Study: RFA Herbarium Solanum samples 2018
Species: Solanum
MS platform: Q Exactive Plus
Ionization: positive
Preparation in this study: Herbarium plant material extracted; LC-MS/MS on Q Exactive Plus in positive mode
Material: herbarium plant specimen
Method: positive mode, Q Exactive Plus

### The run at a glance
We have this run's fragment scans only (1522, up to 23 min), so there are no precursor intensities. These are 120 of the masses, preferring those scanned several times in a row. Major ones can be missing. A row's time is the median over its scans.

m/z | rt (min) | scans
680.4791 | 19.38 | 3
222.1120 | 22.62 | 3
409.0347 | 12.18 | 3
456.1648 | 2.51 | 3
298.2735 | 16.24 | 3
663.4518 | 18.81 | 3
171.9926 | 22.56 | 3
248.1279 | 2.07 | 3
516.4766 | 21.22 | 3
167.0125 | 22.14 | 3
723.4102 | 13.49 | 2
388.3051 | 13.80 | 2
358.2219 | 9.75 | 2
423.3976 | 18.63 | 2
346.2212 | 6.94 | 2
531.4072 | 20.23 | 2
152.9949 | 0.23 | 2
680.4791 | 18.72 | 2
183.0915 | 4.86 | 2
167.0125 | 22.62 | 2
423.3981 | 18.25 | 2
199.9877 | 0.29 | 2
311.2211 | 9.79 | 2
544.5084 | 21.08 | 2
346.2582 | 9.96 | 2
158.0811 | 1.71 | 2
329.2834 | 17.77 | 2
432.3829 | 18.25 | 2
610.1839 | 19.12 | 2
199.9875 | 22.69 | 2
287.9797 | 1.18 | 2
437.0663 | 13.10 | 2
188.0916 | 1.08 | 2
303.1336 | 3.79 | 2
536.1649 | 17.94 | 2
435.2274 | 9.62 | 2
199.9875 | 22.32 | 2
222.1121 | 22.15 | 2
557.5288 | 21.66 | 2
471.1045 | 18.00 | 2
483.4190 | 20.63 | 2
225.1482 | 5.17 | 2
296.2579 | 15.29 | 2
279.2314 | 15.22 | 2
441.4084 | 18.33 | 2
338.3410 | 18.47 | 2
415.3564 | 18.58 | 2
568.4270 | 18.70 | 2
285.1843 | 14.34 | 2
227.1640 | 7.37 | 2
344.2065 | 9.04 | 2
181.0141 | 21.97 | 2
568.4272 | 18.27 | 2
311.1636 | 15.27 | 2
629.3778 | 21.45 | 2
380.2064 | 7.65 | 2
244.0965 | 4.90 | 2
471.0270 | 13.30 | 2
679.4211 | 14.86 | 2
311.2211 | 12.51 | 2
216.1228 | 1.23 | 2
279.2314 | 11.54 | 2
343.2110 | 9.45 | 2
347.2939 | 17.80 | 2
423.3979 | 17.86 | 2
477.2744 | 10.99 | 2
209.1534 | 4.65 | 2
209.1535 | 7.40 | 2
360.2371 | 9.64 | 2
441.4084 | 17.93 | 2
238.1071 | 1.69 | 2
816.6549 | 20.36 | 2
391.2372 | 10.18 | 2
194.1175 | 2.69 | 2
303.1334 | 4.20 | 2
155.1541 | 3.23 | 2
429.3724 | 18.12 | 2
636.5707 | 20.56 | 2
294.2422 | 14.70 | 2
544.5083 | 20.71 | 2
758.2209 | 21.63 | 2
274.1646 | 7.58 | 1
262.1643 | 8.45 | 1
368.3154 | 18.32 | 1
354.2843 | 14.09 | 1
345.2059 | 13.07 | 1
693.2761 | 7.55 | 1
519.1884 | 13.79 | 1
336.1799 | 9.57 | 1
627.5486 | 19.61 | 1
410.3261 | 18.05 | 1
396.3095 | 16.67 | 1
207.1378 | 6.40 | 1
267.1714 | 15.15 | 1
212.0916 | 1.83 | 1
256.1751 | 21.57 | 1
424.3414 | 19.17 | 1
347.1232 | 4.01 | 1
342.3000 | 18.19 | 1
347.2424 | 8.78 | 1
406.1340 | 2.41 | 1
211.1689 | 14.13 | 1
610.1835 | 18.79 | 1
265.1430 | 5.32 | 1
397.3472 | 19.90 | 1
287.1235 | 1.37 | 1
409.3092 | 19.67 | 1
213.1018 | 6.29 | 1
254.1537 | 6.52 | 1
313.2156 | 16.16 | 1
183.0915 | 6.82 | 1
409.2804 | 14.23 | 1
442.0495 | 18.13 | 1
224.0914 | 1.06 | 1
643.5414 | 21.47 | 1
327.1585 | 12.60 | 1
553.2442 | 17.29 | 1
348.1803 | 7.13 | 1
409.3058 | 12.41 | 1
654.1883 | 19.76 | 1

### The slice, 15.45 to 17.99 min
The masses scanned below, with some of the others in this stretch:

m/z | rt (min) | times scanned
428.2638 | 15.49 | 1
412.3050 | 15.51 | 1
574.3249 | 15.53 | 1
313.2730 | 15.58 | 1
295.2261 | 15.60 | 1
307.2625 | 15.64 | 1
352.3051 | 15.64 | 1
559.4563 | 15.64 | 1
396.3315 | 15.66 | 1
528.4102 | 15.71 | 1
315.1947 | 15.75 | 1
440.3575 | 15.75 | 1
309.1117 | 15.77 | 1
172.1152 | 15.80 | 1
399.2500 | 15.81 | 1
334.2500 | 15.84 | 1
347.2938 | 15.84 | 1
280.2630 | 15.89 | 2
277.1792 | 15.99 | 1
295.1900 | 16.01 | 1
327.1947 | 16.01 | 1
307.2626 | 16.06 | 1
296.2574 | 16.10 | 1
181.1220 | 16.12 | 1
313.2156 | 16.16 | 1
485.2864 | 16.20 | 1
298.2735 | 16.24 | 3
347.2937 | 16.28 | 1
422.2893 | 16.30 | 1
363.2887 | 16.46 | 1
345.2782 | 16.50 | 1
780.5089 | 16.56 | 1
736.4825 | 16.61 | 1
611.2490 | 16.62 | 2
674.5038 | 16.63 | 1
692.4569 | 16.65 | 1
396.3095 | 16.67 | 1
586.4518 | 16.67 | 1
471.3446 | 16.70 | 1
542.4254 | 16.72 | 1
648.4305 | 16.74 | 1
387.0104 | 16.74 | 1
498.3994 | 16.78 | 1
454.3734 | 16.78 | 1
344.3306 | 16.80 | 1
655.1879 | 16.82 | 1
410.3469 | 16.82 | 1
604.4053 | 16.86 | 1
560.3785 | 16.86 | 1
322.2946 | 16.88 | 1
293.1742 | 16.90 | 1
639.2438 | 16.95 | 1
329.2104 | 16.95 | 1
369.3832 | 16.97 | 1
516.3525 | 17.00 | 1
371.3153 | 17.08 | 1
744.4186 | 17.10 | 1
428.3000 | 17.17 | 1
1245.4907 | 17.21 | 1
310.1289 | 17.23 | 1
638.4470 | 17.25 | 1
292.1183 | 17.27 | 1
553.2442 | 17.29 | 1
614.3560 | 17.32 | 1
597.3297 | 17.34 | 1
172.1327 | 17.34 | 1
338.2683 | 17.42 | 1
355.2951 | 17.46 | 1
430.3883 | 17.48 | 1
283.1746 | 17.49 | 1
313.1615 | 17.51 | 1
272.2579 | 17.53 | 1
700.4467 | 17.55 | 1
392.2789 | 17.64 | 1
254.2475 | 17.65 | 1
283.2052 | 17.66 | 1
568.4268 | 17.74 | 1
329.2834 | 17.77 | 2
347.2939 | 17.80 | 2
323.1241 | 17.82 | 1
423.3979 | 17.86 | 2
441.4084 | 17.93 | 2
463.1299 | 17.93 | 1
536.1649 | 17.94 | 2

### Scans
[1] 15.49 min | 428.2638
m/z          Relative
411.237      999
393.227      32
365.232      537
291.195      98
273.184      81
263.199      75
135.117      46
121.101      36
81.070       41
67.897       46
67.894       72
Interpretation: Ion C22H38NO7+, likely [M+NH4]+ of C22H34O7; structure open.
Peaks:
- 81.070 C6H9+
- 135.117 C10H15+
- 291.195 C18H27O3+
- 365.232 C21H33O5+ loss of CH5NO2
- 411.237 C22H35O7+ loss of NH3
Candidates for C22H34O7 [M+NH4]+, with the chance of each:
- CC(C)(CCCCc1cc(O)c(O)c(CCCCC(C)(C)C(=O)O)c1O)C(=O)O, p=0.08
- CC(C)(CCCCc1c(O)cc(O)c(O)c1CCCCC(C)(C)C(=O)O)C(=O)O, p=0.06
- CC(C)(CCCCc1cc(O)c(CCCCC(C)(C)C(=O)O)c(O)c1O)C(=O)O, p=0.05
- CC(C)(CCCCc1cc(O)c(O)c(O)c1CCCCC(C)(C)C(=O)O)C(=O)O, p=0.04
- none of these, p=0.77

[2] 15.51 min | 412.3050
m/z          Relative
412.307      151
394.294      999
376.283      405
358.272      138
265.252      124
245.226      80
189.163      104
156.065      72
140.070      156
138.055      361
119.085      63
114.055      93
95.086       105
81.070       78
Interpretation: Ion formula C23H42NO5+; adduct and structure open.
Peaks:
- 81.070 C6H9+
- 95.086 C7H11+
- 114.055 C5H8NO2+
- 119.085 C9H11+
- 138.055 C7H8NO2+
- 140.070 C7H10NO2+
- 156.065 C7H10NO3+
- 189.163 C14H21+
- 245.226 C18H29+
- 265.252 C18H33O+
- 376.283 C23H38NO3+ loss of 2 H2O
- 394.294 C23H40NO4+ loss of H2O
- 412.307 precursor

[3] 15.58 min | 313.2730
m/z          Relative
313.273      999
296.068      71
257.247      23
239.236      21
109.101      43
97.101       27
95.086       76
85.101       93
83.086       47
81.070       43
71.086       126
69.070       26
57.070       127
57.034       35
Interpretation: [M+H-H2O]+ of MG 16:0, C19H38O4.
Peaks:
- 57.034 C3H5O+
- 57.070 C4H9+
- 69.070 C5H9+
- 71.086 C5H11+
- 81.070 C6H9+
- 83.086 C6H11+
- 85.101 C6H13+
- 95.086 C7H11+
- 97.101 C7H13+
- 109.101 C8H13+
- 239.236 C16H31O+ loss of C3H6O2
- 257.247 C16H33O2+ loss of C3H4O
- 313.273 precursor

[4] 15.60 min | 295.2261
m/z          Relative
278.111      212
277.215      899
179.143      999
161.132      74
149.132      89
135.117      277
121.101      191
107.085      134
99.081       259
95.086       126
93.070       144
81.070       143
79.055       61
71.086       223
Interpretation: Lipid FA 18:3;O (C18H30O3, [M+H]+), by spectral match.
Peaks:
- 79.055 C6H7+
- 81.070 C6H9+
- 93.070 C7H9+
- 95.086 C7H11+
- 99.081 C6H11O+
- 107.085 C8H11+
- 121.101 C9H13+
- 135.117 C10H15+
- 149.132 C11H17+
- 161.132 C12H17+
- 179.143 C12H19O+
- 277.215 C18H29O2+ loss of H2O

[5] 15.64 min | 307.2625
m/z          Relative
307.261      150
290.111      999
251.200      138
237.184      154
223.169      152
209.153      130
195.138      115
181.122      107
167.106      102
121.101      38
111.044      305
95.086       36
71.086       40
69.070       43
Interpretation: Ion C20H35O2+, likely [M+H]+ of C20H34O2; structure open.
Peaks:
- 69.070 C5H9+
- 111.044 C6H7O2+
- 167.106 C10H15O2+
- 181.122 C11H17O2+
- 195.138 C12H19O2+
- 209.153 C13H21O2+ loss of C7H14
- 223.169 C14H23O2+ loss of C6H12
- 237.184 C15H25O2+ loss of C5H10
- 251.200 C16H27O2+ loss of C4H8
- 307.261 precursor

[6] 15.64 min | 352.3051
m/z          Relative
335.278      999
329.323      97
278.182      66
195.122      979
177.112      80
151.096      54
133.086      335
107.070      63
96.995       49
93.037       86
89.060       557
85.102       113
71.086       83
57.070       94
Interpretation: Ion C18H42NO5+, likely [M+NH4]+ of C18H38O5; structure open.
Peaks:
- 57.070 C4H9+
- 71.086 C5H11+
- 85.102 C6H13+
- 107.070 C4H11O3+
- 151.096 C6H15O4+
- 195.122 C8H19O5+
- 335.278 C18H39O5+ loss of NH3
Candidates for C18H38O5 [M+NH4]+, with the chance of each:
- 2-[2-[2-(2-decoxyethoxy)ethoxy]ethoxy]ethanol, CCCCCCCCCCOCCOCCOCCOCCO, p=0.37
- 2-[2-[2-[2-(8-methylnonoxy)ethoxy]ethoxy]ethoxy]ethanol, CC(C)CCCCCCCOCCOCCOCCOCCO, p=0.05
- none of these, p=0.58

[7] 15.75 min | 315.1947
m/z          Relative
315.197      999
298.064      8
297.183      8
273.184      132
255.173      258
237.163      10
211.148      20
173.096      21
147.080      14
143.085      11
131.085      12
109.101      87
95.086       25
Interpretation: Ion formula C20H27O3+; adduct and structure open.
Peaks:
- 95.086 C7H11+
- 109.101 C8H13+
- 131.085 C10H11+
- 143.085 C11H11+
- 147.080 C10H11O+
- 173.096 C12H13O+
- 211.148 C16H19+
- 255.173 C18H23O+ loss of C2H4O2
- 273.184 C18H25O2+ loss of C2H2O
- 315.197 precursor

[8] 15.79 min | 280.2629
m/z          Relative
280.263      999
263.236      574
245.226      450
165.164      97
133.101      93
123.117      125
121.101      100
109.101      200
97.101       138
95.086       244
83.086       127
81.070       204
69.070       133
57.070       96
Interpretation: Ion formula C18H34NO+; adduct and structure open.
Peaks:
- 57.070 C4H9+
- 69.070 C5H9+
- 81.070 C6H9+
- 83.086 C6H11+
- 95.086 C7H11+
- 97.101 C7H13+
- 109.101 C8H13+
- 121.101 C9H13+
- 123.117 C9H15+
- 133.101 C10H13+
- 165.164 C12H21+
- 245.226 C18H29+ loss of H2O + NH3
- 263.236 C18H31O+ loss of NH3
- 280.263 precursor

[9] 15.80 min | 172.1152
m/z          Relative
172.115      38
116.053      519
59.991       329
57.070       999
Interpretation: Ion C9H18NS+, likely [M+H]+ of C9H17NS; structure open.
Peaks:
- 57.070 C4H9+
- 59.991 CH2NS+
- 116.053 C5H10NS+ loss of C4H8
- 172.115 precursor
Candidates for C9H17NS [M+H]+, with the chance of each:
- 1-isothiocyanato-2,4,4-trimethylpentane, CC(CN=C=S)CC(C)(C)C, p=0.14
- CC(C)CCCCCN=C=S (in silico), p=0.07
- 1-isothiocyanatooctane, CCCCCCCCN=C=S, p=0.05
- none of these, p=0.74

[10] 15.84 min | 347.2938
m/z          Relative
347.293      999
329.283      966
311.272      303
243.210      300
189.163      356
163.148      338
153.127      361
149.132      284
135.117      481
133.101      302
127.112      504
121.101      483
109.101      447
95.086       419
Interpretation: Ion formula C23H39O2+; adduct and structure open.
Peaks:
- 95.086 C7H11+
- 109.101 C8H13+
- 121.101 C9H13+
- 127.112 C8H15O+
- 133.101 C10H13+
- 135.117 C10H15+
- 149.132 C11H17+
- 153.127 C10H17O+
- 163.148 C12H19+
- 189.163 C14H21+
- 243.210 C18H27+
- 311.272 C23H35+ loss of 2 H2O
- 329.283 C23H37O+ loss of H2O
- 347.293 precursor

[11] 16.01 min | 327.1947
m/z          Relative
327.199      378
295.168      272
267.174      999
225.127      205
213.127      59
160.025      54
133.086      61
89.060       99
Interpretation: Ion formula C21H27O3+; adduct and structure open.
Peaks:
- 213.127 C15H17O+
- 225.127 C16H17O+
- 267.174 C19H23O+ loss of C2H4O2
- 295.168 C20H23O2+ loss of CH4O
- 327.199 precursor

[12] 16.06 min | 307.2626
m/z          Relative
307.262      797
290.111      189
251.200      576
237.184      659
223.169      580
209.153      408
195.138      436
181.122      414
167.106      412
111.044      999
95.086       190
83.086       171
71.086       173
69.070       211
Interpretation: Ion formula C20H35O2+; adduct and structure open.
Peaks:
- 69.070 C5H9+
- 71.086 C5H11+
- 83.086 C6H11+
- 95.086 C7H11+
- 111.044 C6H7O2+
- 167.106 C10H15O2+
- 181.122 C11H17O2+
- 195.138 C12H19O2+
- 209.153 C13H21O2+ loss of C7H14
- 223.169 C14H23O2+ loss of C6H12
- 237.184 C15H25O2+ loss of C5H10
- 251.200 C16H27O2+ loss of C4H8
- 307.262 precursor

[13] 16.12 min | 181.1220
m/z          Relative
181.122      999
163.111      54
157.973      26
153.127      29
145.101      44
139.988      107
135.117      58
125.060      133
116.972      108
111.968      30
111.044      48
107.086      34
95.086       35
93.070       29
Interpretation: Ion C11H17O2+, likely [M+H]+ of C11H16O2; structure open.
Peaks:
- 93.070 C7H9+ loss of C4H8O2
- 95.086 C7H11+ loss of C4H6O2
- 107.086 C8H11+ loss of C3H6O2
- 111.044 C6H7O2+ loss of C5H10
- 125.060 C7H9O2+ loss of C4H8
- 135.117 C10H15+ loss of CH2O2
- 145.101 C11H13+ loss of 2 H2O
- 153.127 C10H17O+ loss of CO
- 163.111 C11H15O+ loss of H2O
- 181.122 precursor

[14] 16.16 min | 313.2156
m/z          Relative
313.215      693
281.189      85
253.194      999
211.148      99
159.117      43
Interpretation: Ion formula C21H29O2+; adduct and structure open. Likely class: Prenol lipids.
Peaks:
- 159.117 C12H15+
- 211.148 C16H19+
- 253.194 C19H25+ loss of C2H4O2
- 281.189 C20H25O+ loss of CH4O
- 313.215 precursor

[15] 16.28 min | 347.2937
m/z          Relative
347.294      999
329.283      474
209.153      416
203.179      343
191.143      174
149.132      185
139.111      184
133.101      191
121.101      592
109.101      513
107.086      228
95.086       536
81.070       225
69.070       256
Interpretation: Ion formula C23H39O2+; adduct and structure open.
Peaks:
- 69.070 C5H9+
- 81.070 C6H9+
- 95.086 C7H11+
- 107.086 C8H11+
- 109.101 C8H13+
- 121.101 C9H13+
- 133.101 C10H13+
- 139.111 C9H15O+
- 149.132 C11H17+
- 191.143 C13H19O+
- 203.179 C15H23+
- 209.153 C13H21O2+
- 329.283 C23H37O+ loss of H2O
- 347.294 precursor

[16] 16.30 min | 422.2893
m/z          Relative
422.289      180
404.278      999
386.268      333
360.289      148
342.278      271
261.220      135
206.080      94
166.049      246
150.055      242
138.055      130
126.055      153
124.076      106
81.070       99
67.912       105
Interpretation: Ion formula C24H40NO5+; adduct and structure open.
Peaks:
- 81.070 C6H9+
- 124.076 C7H10NO+
- 126.055 C6H8NO2+
- 138.055 C7H8NO2+
- 150.055 C8H8NO2+
- 166.049 C8H8NO3+
- 206.080 C11H12NO3+
- 261.220 C18H29O+
- 342.278 C23H36NO+ loss of CH4O4
- 360.289 C23H38NO2+ loss of CH2O3
- 386.268 C24H36NO3+ loss of 2 H2O
- 404.278 C24H38NO4+ loss of H2O
- 422.289 precursor

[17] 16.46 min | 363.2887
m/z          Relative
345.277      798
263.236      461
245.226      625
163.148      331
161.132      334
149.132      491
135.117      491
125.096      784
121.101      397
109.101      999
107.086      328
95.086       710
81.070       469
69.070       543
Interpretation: Ion formula C23H39O3+; adduct and structure open.
Peaks:
- 69.070 C5H9+
- 81.070 C6H9+
- 95.086 C7H11+
- 107.086 C8H11+
- 109.101 C8H13+
- 121.101 C9H13+
- 125.096 C8H13O+
- 135.117 C10H15+
- 149.132 C11H17+
- 161.132 C12H17+
- 163.148 C12H19+
- 245.226 C18H29+
- 263.236 C18H31O+

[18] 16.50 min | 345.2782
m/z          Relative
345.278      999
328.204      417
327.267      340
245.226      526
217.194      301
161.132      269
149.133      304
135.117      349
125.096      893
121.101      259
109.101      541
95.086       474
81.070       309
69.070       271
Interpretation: Ion formula C23H37O2+; adduct and structure open.
Peaks:
- 69.070 C5H9+
- 81.070 C6H9+
- 95.086 C7H11+
- 109.101 C8H13+
- 121.101 C9H13+
- 125.096 C8H13O+
- 135.117 C10H15+
- 149.133 C11H17+
- 161.132 C12H17+
- 217.194 C16H25+
- 245.226 C18H29+
- 327.267 C23H35O+ loss of H2O
- 345.278 precursor

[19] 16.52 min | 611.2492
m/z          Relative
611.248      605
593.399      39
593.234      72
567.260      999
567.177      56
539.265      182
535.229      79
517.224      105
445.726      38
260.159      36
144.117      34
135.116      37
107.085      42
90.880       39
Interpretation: Ion C34H35N4O7+, likely [M+H]+ of C34H34N4O7; structure open. Likely class: Tetrapyrroles and derivatives.
Peaks:
- 107.085 C8H11+
- 517.224 C32H29N4O3+ loss of C2H6O4
- 539.265 C32H35N4O4+ loss of C2O3
- 567.260 C33H35N4O5+ loss of CO2
- 611.248 precursor

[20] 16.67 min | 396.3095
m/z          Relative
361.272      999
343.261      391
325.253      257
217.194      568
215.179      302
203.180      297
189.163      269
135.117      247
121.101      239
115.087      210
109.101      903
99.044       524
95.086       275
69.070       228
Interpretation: Tentative composition C23H42NO4+.
Peaks:
- 69.070 C5H9+
- 95.086 C7H11+
- 99.044 C5H7O2+
- 109.101 C8H13+
- 121.101 C9H13+
- 135.117 C10H15+
- 189.163 C14H21+
- 203.180 C15H23+
- 215.179 C16H23+
- 217.194 C16H25+

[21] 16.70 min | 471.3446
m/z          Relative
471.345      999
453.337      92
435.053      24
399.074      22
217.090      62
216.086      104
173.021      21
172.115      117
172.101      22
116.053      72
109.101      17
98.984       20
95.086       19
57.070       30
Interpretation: Tentative composition C30H47O4+. A better scan would help confirm this.

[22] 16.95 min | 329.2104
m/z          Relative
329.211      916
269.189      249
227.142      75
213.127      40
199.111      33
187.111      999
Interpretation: Ion formula C21H29O3+; adduct and structure open.
Peaks:
- 187.111 C13H15O+
- 213.127 C15H17O+
- 227.142 C16H19O+
- 269.189 C19H25O+ loss of C2H4O2
- 329.211 precursor

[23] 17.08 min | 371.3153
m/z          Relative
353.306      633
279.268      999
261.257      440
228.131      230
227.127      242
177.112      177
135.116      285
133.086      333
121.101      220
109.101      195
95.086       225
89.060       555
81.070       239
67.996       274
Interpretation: [M+H]+ of MG 19:1, C22H42O4.
Peaks:
- 81.070 C6H9+
- 95.086 C7H11+
- 109.101 C8H13+
- 121.101 C9H13+
- 135.116 C10H15+
- 261.257 C19H33+
- 279.268 C19H35O+ loss of C3H8O3

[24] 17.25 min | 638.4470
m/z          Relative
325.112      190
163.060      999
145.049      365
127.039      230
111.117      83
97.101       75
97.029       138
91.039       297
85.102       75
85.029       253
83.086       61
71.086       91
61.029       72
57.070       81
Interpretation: Fragments with one fitting formula: 163.060 C6H11O5+, 145.049 C6H9O4+, 127.039 C6H7O3+, 111.117 C8H15+, 97.101 C7H13+, 97.029 C5H5O2+, 91.039 C3H7O3+, 85.102 C6H13+, 85.029 C4H5O2+, 83.086 C6H11+. No formula scored well. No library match.

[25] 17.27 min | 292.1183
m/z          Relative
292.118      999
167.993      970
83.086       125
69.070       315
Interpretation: Ion C16H22NS2+, likely [M+H]+ of C16H21NS2; structure open. Likely class: Benzothiazoles.
Peaks:
- 69.070 C5H9+
- 83.086 C6H11+
- 167.993 C7H6NS2+
- 292.118 precursor

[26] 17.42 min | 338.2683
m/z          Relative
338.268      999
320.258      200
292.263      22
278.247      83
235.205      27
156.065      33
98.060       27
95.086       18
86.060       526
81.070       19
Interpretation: Ion formula C20H36NO3+; adduct and structure open.
Peaks:
- 86.060 C4H8NO+
- 98.060 C5H8NO+
- 156.065 C7H10NO3+
- 235.205 C16H27O+
- 278.247 C18H32NO+ loss of C2H4O2
- 292.263 C19H34NO+ loss of CH2O2
- 320.258 C20H34NO2+ loss of H2O
- 338.268 precursor

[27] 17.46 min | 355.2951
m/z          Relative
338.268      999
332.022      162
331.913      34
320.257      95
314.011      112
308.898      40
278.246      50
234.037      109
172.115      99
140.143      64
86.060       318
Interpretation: Ion formula C20H39N2O3+; adduct and structure open.
Peaks:
- 86.060 C4H8NO+
- 140.143 C9H18N+
- 320.257 C20H34NO2+ loss of H2O + NH3
- 338.268 C20H36NO3+ loss of NH3

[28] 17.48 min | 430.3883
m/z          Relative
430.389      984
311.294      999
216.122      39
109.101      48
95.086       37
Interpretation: Ion formula C25H52NO4+; adduct and structure open.
Peaks:
- 109.101 C8H13+
- 311.294 C20H39O2+
- 430.389 precursor

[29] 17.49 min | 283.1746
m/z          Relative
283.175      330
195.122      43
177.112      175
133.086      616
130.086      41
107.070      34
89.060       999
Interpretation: [M+H]+, C12H26O7, OCCOCCOCCOCCOCCOCCO, Hexaethylene glycol [level 2].
Peaks:
- 89.060 C4H9O2+ (*CCOCCO)
- 133.086 C6H13O3+ (*CCOCCOCCO)
- 177.112 C8H17O4+ (*CCOCCOCCOCCO)
- 195.122 C8H19O5+ (*OCCOCCOCCOCCO)
- 283.175 precursor

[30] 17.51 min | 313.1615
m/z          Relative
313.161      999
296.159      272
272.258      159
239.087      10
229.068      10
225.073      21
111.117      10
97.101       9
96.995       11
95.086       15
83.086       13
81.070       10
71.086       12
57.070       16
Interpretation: Tentative composition C14H26NaO6+. This spectrum alone may not be enough to confirm it.
Peaks:
- 57.070 C4H9+
- 71.086 C5H11+
- 83.086 C6H11+
- 95.086 C7H11+
- 225.073 C9H14NaO5+ loss of C5H12O
- 313.161 precursor

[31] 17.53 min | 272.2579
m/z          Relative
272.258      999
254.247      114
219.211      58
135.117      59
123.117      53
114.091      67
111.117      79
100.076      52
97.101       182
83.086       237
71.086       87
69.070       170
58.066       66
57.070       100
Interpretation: Ion formula C16H34NO2+; adduct and structure open.
Peaks:
- 57.070 C4H9+
- 69.070 C5H9+
- 71.086 C5H11+
- 83.086 C6H11+
- 97.101 C7H13+
- 111.117 C8H15+
- 123.117 C9H15+
- 135.117 C10H15+
- 219.211 C16H27+ loss of 2 H2O + NH3
- 254.247 C16H32NO+ loss of H2O
- 272.258 precursor

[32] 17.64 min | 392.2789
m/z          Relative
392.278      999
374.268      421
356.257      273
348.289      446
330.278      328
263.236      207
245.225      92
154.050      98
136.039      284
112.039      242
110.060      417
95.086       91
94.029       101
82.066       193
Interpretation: Ion formula C23H38NO4+; adduct and structure open.
Peaks:
- 82.066 C5H8N+
- 94.029 C5H4NO+
- 95.086 C7H11+
- 110.060 C6H8NO+
- 112.039 C5H6NO2+
- 136.039 C7H6NO2+
- 154.050 C7H8NO3+
- 245.225 C18H29+
- 263.236 C18H31O+
- 330.278 C22H36NO+ loss of CH2O3
- 348.289 C22H38NO2+ loss of CO2
- 356.257 C23H34NO2+ loss of 2 H2O
- 374.268 C23H36NO3+ loss of H2O
- 392.278 precursor

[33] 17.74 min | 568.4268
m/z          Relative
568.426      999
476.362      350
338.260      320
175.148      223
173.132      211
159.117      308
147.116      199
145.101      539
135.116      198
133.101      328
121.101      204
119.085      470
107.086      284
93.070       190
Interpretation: Fragments with one fitting formula: 173.132 C13H17+, 159.117 C12H15+, 147.116 C11H15+, 145.101 C11H13+, 135.116 C10H15+, 133.101 C10H13+, 121.101 C9H13+, 119.085 C9H11+, 107.086 C8H11+, 93.070 C7H9+. No formula scored well. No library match.

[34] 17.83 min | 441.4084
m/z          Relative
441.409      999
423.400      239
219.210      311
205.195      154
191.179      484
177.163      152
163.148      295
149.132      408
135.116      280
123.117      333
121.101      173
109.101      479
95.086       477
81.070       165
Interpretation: Level 3: related to the [M+H]+ ion of 22-hydroxy-6-hopanone, CC(C)(O)C1CCC2(C)C1CCC1(C)C2CCC2C3(C)CCCC(C)(C)C3C(=O)CC21C, with +CH2 -O (-1.9793 Da). So [M+H]+ of C31H52O. The link is tentative.
Peaks:
- 81.070 C6H9+
- 95.086 C7H11+
- 109.101 C8H13+
- 121.101 C9H13+
- 123.117 C9H15+
- 135.116 C10H15+
- 149.132 C11H17+
- 163.148 C12H19+
- 177.163 C13H21+
- 191.179 C14H23+
- 205.195 C15H25+
- 219.210 C16H27+
- 441.409 precursor

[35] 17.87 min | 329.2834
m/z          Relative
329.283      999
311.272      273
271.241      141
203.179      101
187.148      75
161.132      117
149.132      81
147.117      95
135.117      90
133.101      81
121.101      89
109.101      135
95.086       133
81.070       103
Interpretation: Ion formula C23H37O+; adduct and structure open.
Peaks:
- 81.070 C6H9+
- 95.086 C7H11+
- 109.101 C8H13+
- 121.101 C9H13+
- 133.101 C10H13+
- 135.117 C10H15+
- 147.117 C11H15+
- 149.132 C11H17+
- 161.132 C12H17+
- 187.148 C14H19+
- 203.179 C15H23+
- 271.241 C20H31+ loss of C3H6O
- 311.272 C23H35+ loss of H2O
- 329.283 precursor

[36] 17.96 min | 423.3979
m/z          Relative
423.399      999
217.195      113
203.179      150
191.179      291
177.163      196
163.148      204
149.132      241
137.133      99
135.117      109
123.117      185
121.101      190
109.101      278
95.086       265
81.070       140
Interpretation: Appears at about the same time as scan 34, and the two masses fit one molecule, C31H52O, as [M+H]+ there and [M+H-H2O]+ here. The ion is then C31H51+.
Peaks:
- 81.070 C6H9+
- 95.086 C7H11+
- 109.101 C8H13+
- 121.101 C9H13+
- 123.117 C9H15+
- 135.117 C10H15+
- 137.133 C10H17+
- 149.132 C11H17+
- 163.148 C12H19+
- 177.163 C13H21+
- 191.179 C14H23+
- 203.179 C15H23+
- 217.195 C16H25+
- 423.399 precursor

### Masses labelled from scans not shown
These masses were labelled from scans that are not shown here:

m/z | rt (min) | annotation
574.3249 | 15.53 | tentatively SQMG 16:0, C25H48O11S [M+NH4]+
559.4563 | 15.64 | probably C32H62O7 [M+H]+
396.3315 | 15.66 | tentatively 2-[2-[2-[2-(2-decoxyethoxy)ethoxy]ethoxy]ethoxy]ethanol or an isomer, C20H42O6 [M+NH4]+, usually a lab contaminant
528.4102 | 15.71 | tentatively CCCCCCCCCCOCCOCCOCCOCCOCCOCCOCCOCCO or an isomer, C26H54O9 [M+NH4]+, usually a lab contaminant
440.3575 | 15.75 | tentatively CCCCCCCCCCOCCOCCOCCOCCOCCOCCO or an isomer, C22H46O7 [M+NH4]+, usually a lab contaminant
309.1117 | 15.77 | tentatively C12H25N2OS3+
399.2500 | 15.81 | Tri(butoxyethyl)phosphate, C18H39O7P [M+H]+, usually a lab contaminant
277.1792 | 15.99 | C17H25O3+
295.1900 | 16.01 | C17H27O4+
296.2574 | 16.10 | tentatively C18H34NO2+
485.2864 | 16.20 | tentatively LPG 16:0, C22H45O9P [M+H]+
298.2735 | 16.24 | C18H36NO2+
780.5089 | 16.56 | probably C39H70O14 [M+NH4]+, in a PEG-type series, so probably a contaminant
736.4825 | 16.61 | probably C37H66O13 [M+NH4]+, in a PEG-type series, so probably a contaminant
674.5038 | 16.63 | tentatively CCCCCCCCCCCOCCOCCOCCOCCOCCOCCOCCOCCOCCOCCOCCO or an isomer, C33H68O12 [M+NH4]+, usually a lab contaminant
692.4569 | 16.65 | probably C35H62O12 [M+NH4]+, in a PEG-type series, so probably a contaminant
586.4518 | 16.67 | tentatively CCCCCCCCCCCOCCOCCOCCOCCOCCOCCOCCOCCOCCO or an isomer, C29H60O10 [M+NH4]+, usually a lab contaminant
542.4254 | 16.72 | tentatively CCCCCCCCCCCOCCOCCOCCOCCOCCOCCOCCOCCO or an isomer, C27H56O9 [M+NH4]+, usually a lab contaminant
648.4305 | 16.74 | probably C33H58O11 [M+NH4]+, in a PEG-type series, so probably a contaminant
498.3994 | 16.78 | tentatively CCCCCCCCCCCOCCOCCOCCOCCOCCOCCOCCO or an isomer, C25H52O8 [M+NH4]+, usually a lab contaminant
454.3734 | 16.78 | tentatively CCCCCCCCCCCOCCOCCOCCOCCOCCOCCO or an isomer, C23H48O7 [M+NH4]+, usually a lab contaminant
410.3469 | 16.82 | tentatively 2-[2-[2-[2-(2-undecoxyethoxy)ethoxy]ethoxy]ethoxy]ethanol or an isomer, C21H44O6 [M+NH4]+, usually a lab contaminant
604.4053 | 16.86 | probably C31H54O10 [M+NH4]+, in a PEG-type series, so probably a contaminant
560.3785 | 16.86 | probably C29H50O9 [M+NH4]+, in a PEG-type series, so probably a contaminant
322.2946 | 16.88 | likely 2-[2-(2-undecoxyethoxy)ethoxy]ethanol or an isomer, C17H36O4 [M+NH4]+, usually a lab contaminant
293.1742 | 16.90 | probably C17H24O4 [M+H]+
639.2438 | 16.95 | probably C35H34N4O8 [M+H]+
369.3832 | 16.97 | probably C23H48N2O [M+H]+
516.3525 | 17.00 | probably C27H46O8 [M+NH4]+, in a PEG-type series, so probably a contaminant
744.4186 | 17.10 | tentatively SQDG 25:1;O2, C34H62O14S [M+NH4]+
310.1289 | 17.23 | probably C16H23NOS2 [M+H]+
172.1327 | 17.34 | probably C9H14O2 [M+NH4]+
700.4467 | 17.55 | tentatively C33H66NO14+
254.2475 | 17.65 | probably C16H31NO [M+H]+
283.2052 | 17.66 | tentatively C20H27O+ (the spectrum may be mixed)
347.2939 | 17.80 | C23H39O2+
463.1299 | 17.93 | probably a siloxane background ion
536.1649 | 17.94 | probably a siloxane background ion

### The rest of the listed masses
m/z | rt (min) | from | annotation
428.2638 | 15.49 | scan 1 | probably C22H34O7 [M+NH4]+
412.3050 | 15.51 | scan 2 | C23H42NO5+
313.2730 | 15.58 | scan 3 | MG 16:0, C19H38O4 [M+H-H2O]+
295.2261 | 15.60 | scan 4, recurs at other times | putatively FA 18:3;O, C18H30O3 [M+H]+ (perhaps background, or a peak's tail)
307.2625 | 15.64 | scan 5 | probably C20H34O2 [M+H]+
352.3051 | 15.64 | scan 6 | probably C18H38O5 [M+NH4]+, in a PEG-type series, so probably a contaminant
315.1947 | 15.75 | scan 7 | C20H27O3+
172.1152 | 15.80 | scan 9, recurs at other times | probably C9H17NS [M+H]+ (perhaps background, or a peak's tail)
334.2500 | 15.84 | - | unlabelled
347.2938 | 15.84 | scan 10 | C23H39O2+
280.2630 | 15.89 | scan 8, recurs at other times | C18H34NO+ (perhaps background, or a peak's tail)
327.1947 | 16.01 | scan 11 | C21H27O3+
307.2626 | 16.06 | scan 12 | C20H35O2+
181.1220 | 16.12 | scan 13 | probably C11H16O2 [M+H]+
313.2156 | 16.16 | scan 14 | C21H29O2+
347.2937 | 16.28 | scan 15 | C23H39O2+
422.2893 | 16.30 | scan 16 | C24H40NO5+
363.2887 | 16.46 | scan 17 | C23H39O3+
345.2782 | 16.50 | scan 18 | C23H37O2+
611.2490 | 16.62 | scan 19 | probably C34H34N4O7 [M+H]+
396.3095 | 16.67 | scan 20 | tentatively C23H42NO4+
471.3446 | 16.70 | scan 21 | tentatively C30H47O4+
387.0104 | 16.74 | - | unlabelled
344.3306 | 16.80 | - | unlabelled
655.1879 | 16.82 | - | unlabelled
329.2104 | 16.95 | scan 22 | C21H29O3+
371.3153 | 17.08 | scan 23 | MG 19:1, C22H42O4 [M+H]+
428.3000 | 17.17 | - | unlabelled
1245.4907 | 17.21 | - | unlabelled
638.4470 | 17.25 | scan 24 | unlabelled
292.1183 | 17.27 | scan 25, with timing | probably [M+H-H2O]+ of the molecule that gives 310.1289 (C16H23NOS2)
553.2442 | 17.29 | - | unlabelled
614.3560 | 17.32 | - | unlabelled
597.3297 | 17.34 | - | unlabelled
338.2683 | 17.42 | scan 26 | C20H36NO3+
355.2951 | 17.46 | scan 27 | C20H39N2O3+
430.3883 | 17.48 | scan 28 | C25H52NO4+
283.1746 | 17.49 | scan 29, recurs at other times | putatively Hexaethylene glycol, C12H26O7 [M+H]+, usually a lab contaminant (perhaps background, or a peak's tail)
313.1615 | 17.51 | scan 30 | tentatively C14H26NaO6+
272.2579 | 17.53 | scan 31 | C16H34NO2+
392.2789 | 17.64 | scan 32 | C23H38NO4+
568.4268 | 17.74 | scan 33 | unlabelled
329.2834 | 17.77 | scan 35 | C23H37O+
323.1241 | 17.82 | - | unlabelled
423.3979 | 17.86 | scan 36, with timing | probably [M+H-H2O]+ of the molecule that gives 441.4084 (C31H52O)
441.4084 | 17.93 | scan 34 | probably C31H52O [M+H]+

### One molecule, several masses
- At 17.23 min, 2 masses probably come from one molecule, C16H23NOS2: 310.1289 [M+H]+ and 292.1183 [M+H-H2O]+.
- At 17.93 min, 2 masses probably come from one molecule, C31H52O: 441.4084 [M+H]+ and 423.3979 [M+H-H2O]+.